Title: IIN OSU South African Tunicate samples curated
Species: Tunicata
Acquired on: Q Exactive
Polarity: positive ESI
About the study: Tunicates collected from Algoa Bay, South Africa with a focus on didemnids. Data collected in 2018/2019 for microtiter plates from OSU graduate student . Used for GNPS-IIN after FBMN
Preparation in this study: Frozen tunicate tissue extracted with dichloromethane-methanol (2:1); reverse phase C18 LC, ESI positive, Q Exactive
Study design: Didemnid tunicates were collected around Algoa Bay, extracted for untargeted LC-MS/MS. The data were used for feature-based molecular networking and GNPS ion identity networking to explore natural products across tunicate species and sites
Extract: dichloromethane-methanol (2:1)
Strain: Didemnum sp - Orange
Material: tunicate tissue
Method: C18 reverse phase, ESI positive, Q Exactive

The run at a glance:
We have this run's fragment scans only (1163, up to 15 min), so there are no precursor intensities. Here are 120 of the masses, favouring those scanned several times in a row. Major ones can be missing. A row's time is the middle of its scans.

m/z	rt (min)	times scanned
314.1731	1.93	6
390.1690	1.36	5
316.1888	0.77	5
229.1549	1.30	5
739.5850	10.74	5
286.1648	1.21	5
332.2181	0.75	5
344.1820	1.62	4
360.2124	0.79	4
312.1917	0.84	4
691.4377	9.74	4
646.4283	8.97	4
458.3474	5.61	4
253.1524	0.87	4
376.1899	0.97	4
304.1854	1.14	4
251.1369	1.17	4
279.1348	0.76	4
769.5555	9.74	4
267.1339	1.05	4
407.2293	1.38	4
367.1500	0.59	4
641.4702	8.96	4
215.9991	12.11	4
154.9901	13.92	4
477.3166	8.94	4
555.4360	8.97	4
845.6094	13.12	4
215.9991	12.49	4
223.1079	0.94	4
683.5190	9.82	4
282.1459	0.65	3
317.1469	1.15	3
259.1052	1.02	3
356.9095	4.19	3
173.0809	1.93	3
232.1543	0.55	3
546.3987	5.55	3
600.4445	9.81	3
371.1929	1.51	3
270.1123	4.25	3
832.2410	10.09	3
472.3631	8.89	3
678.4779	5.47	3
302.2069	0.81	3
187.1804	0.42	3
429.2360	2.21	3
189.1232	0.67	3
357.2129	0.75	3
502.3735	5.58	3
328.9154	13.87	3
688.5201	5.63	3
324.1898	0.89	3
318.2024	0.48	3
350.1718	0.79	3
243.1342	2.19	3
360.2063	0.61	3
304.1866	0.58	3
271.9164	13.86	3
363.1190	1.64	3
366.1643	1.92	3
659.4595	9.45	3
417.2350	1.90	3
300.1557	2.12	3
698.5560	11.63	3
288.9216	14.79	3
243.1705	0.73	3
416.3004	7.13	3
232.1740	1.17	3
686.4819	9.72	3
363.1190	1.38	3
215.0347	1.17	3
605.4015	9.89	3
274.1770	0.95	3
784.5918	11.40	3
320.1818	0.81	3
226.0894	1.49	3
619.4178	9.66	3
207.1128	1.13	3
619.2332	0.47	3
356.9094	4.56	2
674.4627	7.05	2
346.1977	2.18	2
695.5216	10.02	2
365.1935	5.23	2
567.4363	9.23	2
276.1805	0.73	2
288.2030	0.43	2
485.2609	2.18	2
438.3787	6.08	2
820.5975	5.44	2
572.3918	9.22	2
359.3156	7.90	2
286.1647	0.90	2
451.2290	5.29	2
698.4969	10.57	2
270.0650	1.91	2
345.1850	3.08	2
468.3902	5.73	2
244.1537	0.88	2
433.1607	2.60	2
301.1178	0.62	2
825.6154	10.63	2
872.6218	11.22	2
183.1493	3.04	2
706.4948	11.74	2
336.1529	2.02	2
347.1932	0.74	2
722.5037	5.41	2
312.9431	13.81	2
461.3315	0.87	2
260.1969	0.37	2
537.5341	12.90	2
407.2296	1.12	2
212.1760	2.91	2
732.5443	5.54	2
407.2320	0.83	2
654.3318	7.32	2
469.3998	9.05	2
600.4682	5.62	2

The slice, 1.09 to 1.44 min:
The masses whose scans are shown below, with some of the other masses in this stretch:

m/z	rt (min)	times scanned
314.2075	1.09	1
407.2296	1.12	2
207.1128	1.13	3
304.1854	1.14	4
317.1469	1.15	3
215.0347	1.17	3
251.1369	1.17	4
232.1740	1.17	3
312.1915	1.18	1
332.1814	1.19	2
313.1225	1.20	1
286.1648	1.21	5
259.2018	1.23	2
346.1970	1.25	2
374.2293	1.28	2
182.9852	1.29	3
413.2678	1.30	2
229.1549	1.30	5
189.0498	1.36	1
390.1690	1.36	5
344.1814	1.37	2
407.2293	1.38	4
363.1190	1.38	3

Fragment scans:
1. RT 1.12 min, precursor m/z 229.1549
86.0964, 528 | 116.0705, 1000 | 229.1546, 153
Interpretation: Likely formula C11H20N2O3 ([M+H]+, ion C11H21N2O3+). Confidence 0.99. Likely class: Carboxylic acids and derivatives.
Possible structures for C11H20N2O3 [M+H]+ (probability): H-Ile-Pro-OH, CCC(C)C(N)C(=O)N1CCCC1C(=O)O 0.29; Leucylproline, CC(C)CC(N)C(=O)N1CCCC1C(=O)O 0.17; other 0.54
Peak formulas, by exact mass: 86.0964 C5H12N+; 116.0705 C5H10NO2+; 229.1546 precursor

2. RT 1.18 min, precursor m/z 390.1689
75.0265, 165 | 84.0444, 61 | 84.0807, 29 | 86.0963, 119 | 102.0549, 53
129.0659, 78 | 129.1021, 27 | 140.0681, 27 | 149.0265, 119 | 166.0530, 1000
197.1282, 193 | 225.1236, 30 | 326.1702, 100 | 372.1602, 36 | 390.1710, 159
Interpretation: Likely formula C16H27N3O6S ([M+H]+, ion C16H28N3O6S+). Confidence 0.87. Likely class: Polypeptides.
Peak formulas, by exact mass: 75.0265 C3H7S+; 84.0444 C4H6NO+; 86.0963 C5H12N+; 102.0549 C4H8NO2+; 129.0659 C5H9N2O2+; 149.0265 C5H9O3S+; 166.0530 C5H12NO3S+; 197.1282 C10H17N2O2+; 326.1702 C15H24N3O5+ (CH4OS lost); 390.1710 precursor

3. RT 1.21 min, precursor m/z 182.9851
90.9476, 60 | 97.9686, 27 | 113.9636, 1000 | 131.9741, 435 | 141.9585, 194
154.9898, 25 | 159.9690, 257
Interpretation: Reads as inorganic or metal-containing ion. Confidence 0.80.

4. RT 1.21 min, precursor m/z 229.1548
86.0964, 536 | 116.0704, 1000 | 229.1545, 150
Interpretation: Likely formula C11H20N2O3 ([M+H]+, ion C11H21N2O3+). Confidence 0.99. Likely class: Carboxylic acids and derivatives.
Possible structures for C11H20N2O3 [M+H]+ (probability): H-Ile-Pro-OH, CCC(C)C(N)C(=O)N1CCCC1C(=O)O 0.29; Leucylproline, CC(C)CC(N)C(=O)N1CCCC1C(=O)O 0.17; other 0.54
Peak formulas, by exact mass: 86.0964 C5H12N+; 116.0704 C5H10NO2+; 229.1545 precursor

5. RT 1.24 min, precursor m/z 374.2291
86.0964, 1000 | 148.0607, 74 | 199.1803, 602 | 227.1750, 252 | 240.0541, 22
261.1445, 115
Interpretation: Likely formula C17H31N3O6 ([M+H]+, ion C17H32N3O6+). Confidence 1.00.
Possible structures for C17H31N3O6 [M+H]+ (probability): Ile-Ile-Glu, CCC(C)C(N)C(=O)NC(C(=O)NC(CCC(=O)O)C(=O)O)C(C)CC 0.06; Leu-Leu-Glu, CC(C)CC(N)C(=O)NC(CC(C)C)C(=O)NC(CCC(=O)O)C(=O)O 0.06; Ile-Leu-Glu, CCC(C)C(N)C(=O)NC(CC(C)C)C(=O)NC(CCC(=O)O)C(=O)O 0.05; other 0.83
Peak formulas, by exact mass: 86.0964 C5H12N+; 148.0607 C5H10NO4+; 199.1803 C11H23N2O+; 227.1750 C12H23N2O2+; 261.1445 C11H21N2O5+

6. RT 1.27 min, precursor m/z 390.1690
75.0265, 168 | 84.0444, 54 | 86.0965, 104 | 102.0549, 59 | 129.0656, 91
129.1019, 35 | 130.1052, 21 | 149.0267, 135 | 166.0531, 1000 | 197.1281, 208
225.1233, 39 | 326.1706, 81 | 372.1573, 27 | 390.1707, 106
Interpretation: Likely formula C16H27N3O6S ([M+H]+, ion C16H28N3O6S+). Confidence 0.87. Likely class: Polypeptides.
Peak formulas, by exact mass: 75.0265 C3H7S+; 84.0444 C4H6NO+; 86.0965 C5H12N+; 102.0549 C4H8NO2+; 129.0656 C5H9N2O2+; 149.0267 C5H9O3S+; 166.0531 C5H12NO3S+; 197.1281 C10H17N2O2+; 326.1706 C15H24N3O5+ (CH4OS lost); 390.1707 precursor

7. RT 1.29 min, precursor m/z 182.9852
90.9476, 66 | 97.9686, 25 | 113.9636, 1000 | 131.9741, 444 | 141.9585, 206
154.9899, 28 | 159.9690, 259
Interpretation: Reads as inorganic or metal-containing ion. Confidence 0.80.

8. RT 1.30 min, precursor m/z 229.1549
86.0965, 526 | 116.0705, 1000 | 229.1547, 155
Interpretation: Tentatively H-Ile-Pro-OH, CCC(C)C(N)C(=O)N1CCCC1C(=O)O or a related isomer (C11H20N2O3, [M+H]+). Confidence 0.60. Likely class: Carboxylic acids and derivatives.
Possible structures for C11H20N2O3 [M+H]+ (probability): H-Ile-Pro-OH, CCC(C)C(N)C(=O)N1CCCC1C(=O)O 0.40; Leucylproline, CC(C)CC(N)C(=O)N1CCCC1C(=O)O 0.10; other 0.50
Peak formulas, by exact mass: 86.0965 C5H12N+; 116.0705 C5H10NO2+; 229.1547 precursor

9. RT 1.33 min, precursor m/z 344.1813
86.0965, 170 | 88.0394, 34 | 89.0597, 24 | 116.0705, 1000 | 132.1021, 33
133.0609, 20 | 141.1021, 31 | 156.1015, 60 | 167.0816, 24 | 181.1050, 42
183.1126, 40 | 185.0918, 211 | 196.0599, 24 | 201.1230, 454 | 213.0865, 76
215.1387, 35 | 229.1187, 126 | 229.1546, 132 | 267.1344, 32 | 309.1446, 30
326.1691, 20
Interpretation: Likely formula C15H25N3O6 ([M+H]+, ion C15H26N3O6+). Confidence 0.98.
Peak formulas, by exact mass: 86.0965 C5H12N+; 116.0705 C5H10NO2+; 156.1015 C8H14NO2+; 183.1126 C9H15N2O2+; 185.0918 C8H13N2O3+; 201.1230 C9H17N2O3+; 213.0865 C9H13N2O4+; 229.1187 C10H17N2O4+; 229.1546 C11H21N2O3+

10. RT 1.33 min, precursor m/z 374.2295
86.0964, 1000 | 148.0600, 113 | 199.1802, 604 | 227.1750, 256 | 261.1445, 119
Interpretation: Tentatively Ile-Ile-Glu, CCC(C)C(N)C(=O)NC(C(=O)NC(CCC(=O)O)C(=O)O)C(C)CC or a related isomer (C17H31N3O6, [M+H]+). Confidence 0.51.
Possible structures for C17H31N3O6 [M+H]+ (probability): Ile-Ile-Glu, CCC(C)C(N)C(=O)NC(C(=O)NC(CCC(=O)O)C(=O)O)C(C)CC 0.16; Leu-Leu-Glu, CC(C)CC(N)C(=O)NC(CC(C)C)C(=O)NC(CCC(=O)O)C(=O)O 0.10; Ile-Leu-Glu, CCC(C)C(N)C(=O)NC(CC(C)C)C(=O)NC(CCC(=O)O)C(=O)O 0.07; Leu-Ile-Glu, CCC(C)C(NC(=O)C(N)CC(C)C)C(=O)NC(CCC(=O)O)C(=O)O 0.05; other 0.62
Peak formulas, by exact mass: 86.0964 C5H12N+; 148.0600 C5H10NO4+; 199.1802 C11H23N2O+; 227.1750 C12H23N2O2+; 261.1445 C11H21N2O5+

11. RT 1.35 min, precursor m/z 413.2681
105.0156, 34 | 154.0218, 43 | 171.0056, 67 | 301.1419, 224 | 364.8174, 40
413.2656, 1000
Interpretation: Best ion formula, uncertain: C24H38NaO4+. Confidence 0.54. Likely class: Benzene and substituted derivatives.
Peak formulas, by exact mass: 301.1419 C16H22NaO4+; 413.2656 precursor

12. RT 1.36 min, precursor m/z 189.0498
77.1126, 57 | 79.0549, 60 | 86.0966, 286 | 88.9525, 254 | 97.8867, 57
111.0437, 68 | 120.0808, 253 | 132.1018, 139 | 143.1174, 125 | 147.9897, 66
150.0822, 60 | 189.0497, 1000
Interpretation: No annotation.

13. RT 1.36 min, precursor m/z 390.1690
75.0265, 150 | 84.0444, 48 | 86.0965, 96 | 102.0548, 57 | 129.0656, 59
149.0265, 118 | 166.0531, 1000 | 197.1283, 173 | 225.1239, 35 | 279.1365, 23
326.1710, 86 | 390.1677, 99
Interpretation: Likely formula C16H27N3O6S ([M+H]+, ion C16H28N3O6S+). Confidence 0.87. Likely class: Polypeptides.
Peak formulas, by exact mass: 75.0265 C3H7S+; 84.0444 C4H6NO+; 86.0965 C5H12N+; 102.0548 C4H8NO2+; 129.0656 C5H9N2O2+; 149.0265 C5H9O3S+; 166.0531 C5H12NO3S+; 197.1283 C10H17N2O2+; 326.1710 C15H24N3O5+ (CH4OS lost); 390.1677 precursor

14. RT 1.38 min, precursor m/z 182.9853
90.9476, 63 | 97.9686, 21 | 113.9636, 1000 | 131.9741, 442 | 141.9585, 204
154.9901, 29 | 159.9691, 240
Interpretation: Reads as inorganic or metal-containing ion. Confidence 0.80.

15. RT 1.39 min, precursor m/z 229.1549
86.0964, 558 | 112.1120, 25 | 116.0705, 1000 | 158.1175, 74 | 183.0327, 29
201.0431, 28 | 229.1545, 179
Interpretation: Composition C11H21N2O3+; not identified further. Confidence 1.00. Likely class: Carboxylic acids and derivatives.
Peak formulas, by exact mass: 86.0964 C5H12N+; 116.0705 C5H10NO2+; 158.1175 C8H16NO2+ (C3H5NO lost); 229.1545 precursor

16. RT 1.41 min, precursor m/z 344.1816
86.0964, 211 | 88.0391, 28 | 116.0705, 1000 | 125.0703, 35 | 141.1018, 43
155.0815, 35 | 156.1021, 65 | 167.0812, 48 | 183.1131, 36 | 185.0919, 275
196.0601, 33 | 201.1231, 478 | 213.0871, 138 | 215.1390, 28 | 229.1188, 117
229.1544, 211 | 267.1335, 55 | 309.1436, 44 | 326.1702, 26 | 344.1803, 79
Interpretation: Likely formula C15H25N3O6 ([M+H]+, ion C15H26N3O6+). Confidence 0.99.
Peak formulas, by exact mass: 86.0964 C5H12N+; 116.0705 C5H10NO2+; 141.1018 C7H13N2O+; 156.1021 C8H14NO2+; 167.0812 C8H11N2O2+; 185.0919 C8H13N2O3+; 201.1231 C9H17N2O3+; 213.0871 C9H13N2O4+; 229.1188 C10H17N2O4+; 229.1544 C11H21N2O3+; 267.1335 C13H19N2O4+ (C2H7NO2 lost); 309.1436 C15H21N2O5+ (H2O + NH3 lost); 344.1803 precursor

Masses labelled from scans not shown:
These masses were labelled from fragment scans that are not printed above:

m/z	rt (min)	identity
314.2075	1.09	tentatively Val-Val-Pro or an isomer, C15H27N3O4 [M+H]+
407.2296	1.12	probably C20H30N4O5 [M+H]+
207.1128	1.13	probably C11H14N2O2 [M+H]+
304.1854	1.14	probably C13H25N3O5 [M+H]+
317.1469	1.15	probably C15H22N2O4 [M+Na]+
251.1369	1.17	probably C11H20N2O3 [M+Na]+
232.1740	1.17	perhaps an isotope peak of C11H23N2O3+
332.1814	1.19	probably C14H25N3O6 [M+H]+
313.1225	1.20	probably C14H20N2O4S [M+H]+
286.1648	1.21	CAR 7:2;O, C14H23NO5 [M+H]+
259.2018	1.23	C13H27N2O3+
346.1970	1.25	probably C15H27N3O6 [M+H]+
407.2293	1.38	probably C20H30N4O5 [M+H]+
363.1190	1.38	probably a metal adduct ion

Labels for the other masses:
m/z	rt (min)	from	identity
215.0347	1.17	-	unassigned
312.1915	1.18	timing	probably [M+NH4]+ of the molecule that gives 317.1469 (C15H22N2O4)
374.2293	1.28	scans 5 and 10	tentatively Ile-Ile-Glu or an isomer, C17H31N3O6 [M+H]+
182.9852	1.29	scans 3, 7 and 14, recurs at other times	probably an inorganic or metal-containing ion (perhaps background, or a peak's tail)
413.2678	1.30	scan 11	tentatively C24H38NaO4+
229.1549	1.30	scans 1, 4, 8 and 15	tentatively H-Ile-Pro-OH or an isomer, C11H20N2O3 [M+H]+
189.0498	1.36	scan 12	unassigned
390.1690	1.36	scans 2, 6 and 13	probably C16H27N3O6S [M+H]+
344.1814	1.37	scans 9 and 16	probably C15H25N3O6 [M+H]+

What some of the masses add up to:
- At 1.15 min, 2 masses probably come from one molecule, C15H22N2O4: 317.1469 [M+Na]+ and 312.1915 [M+NH4]+.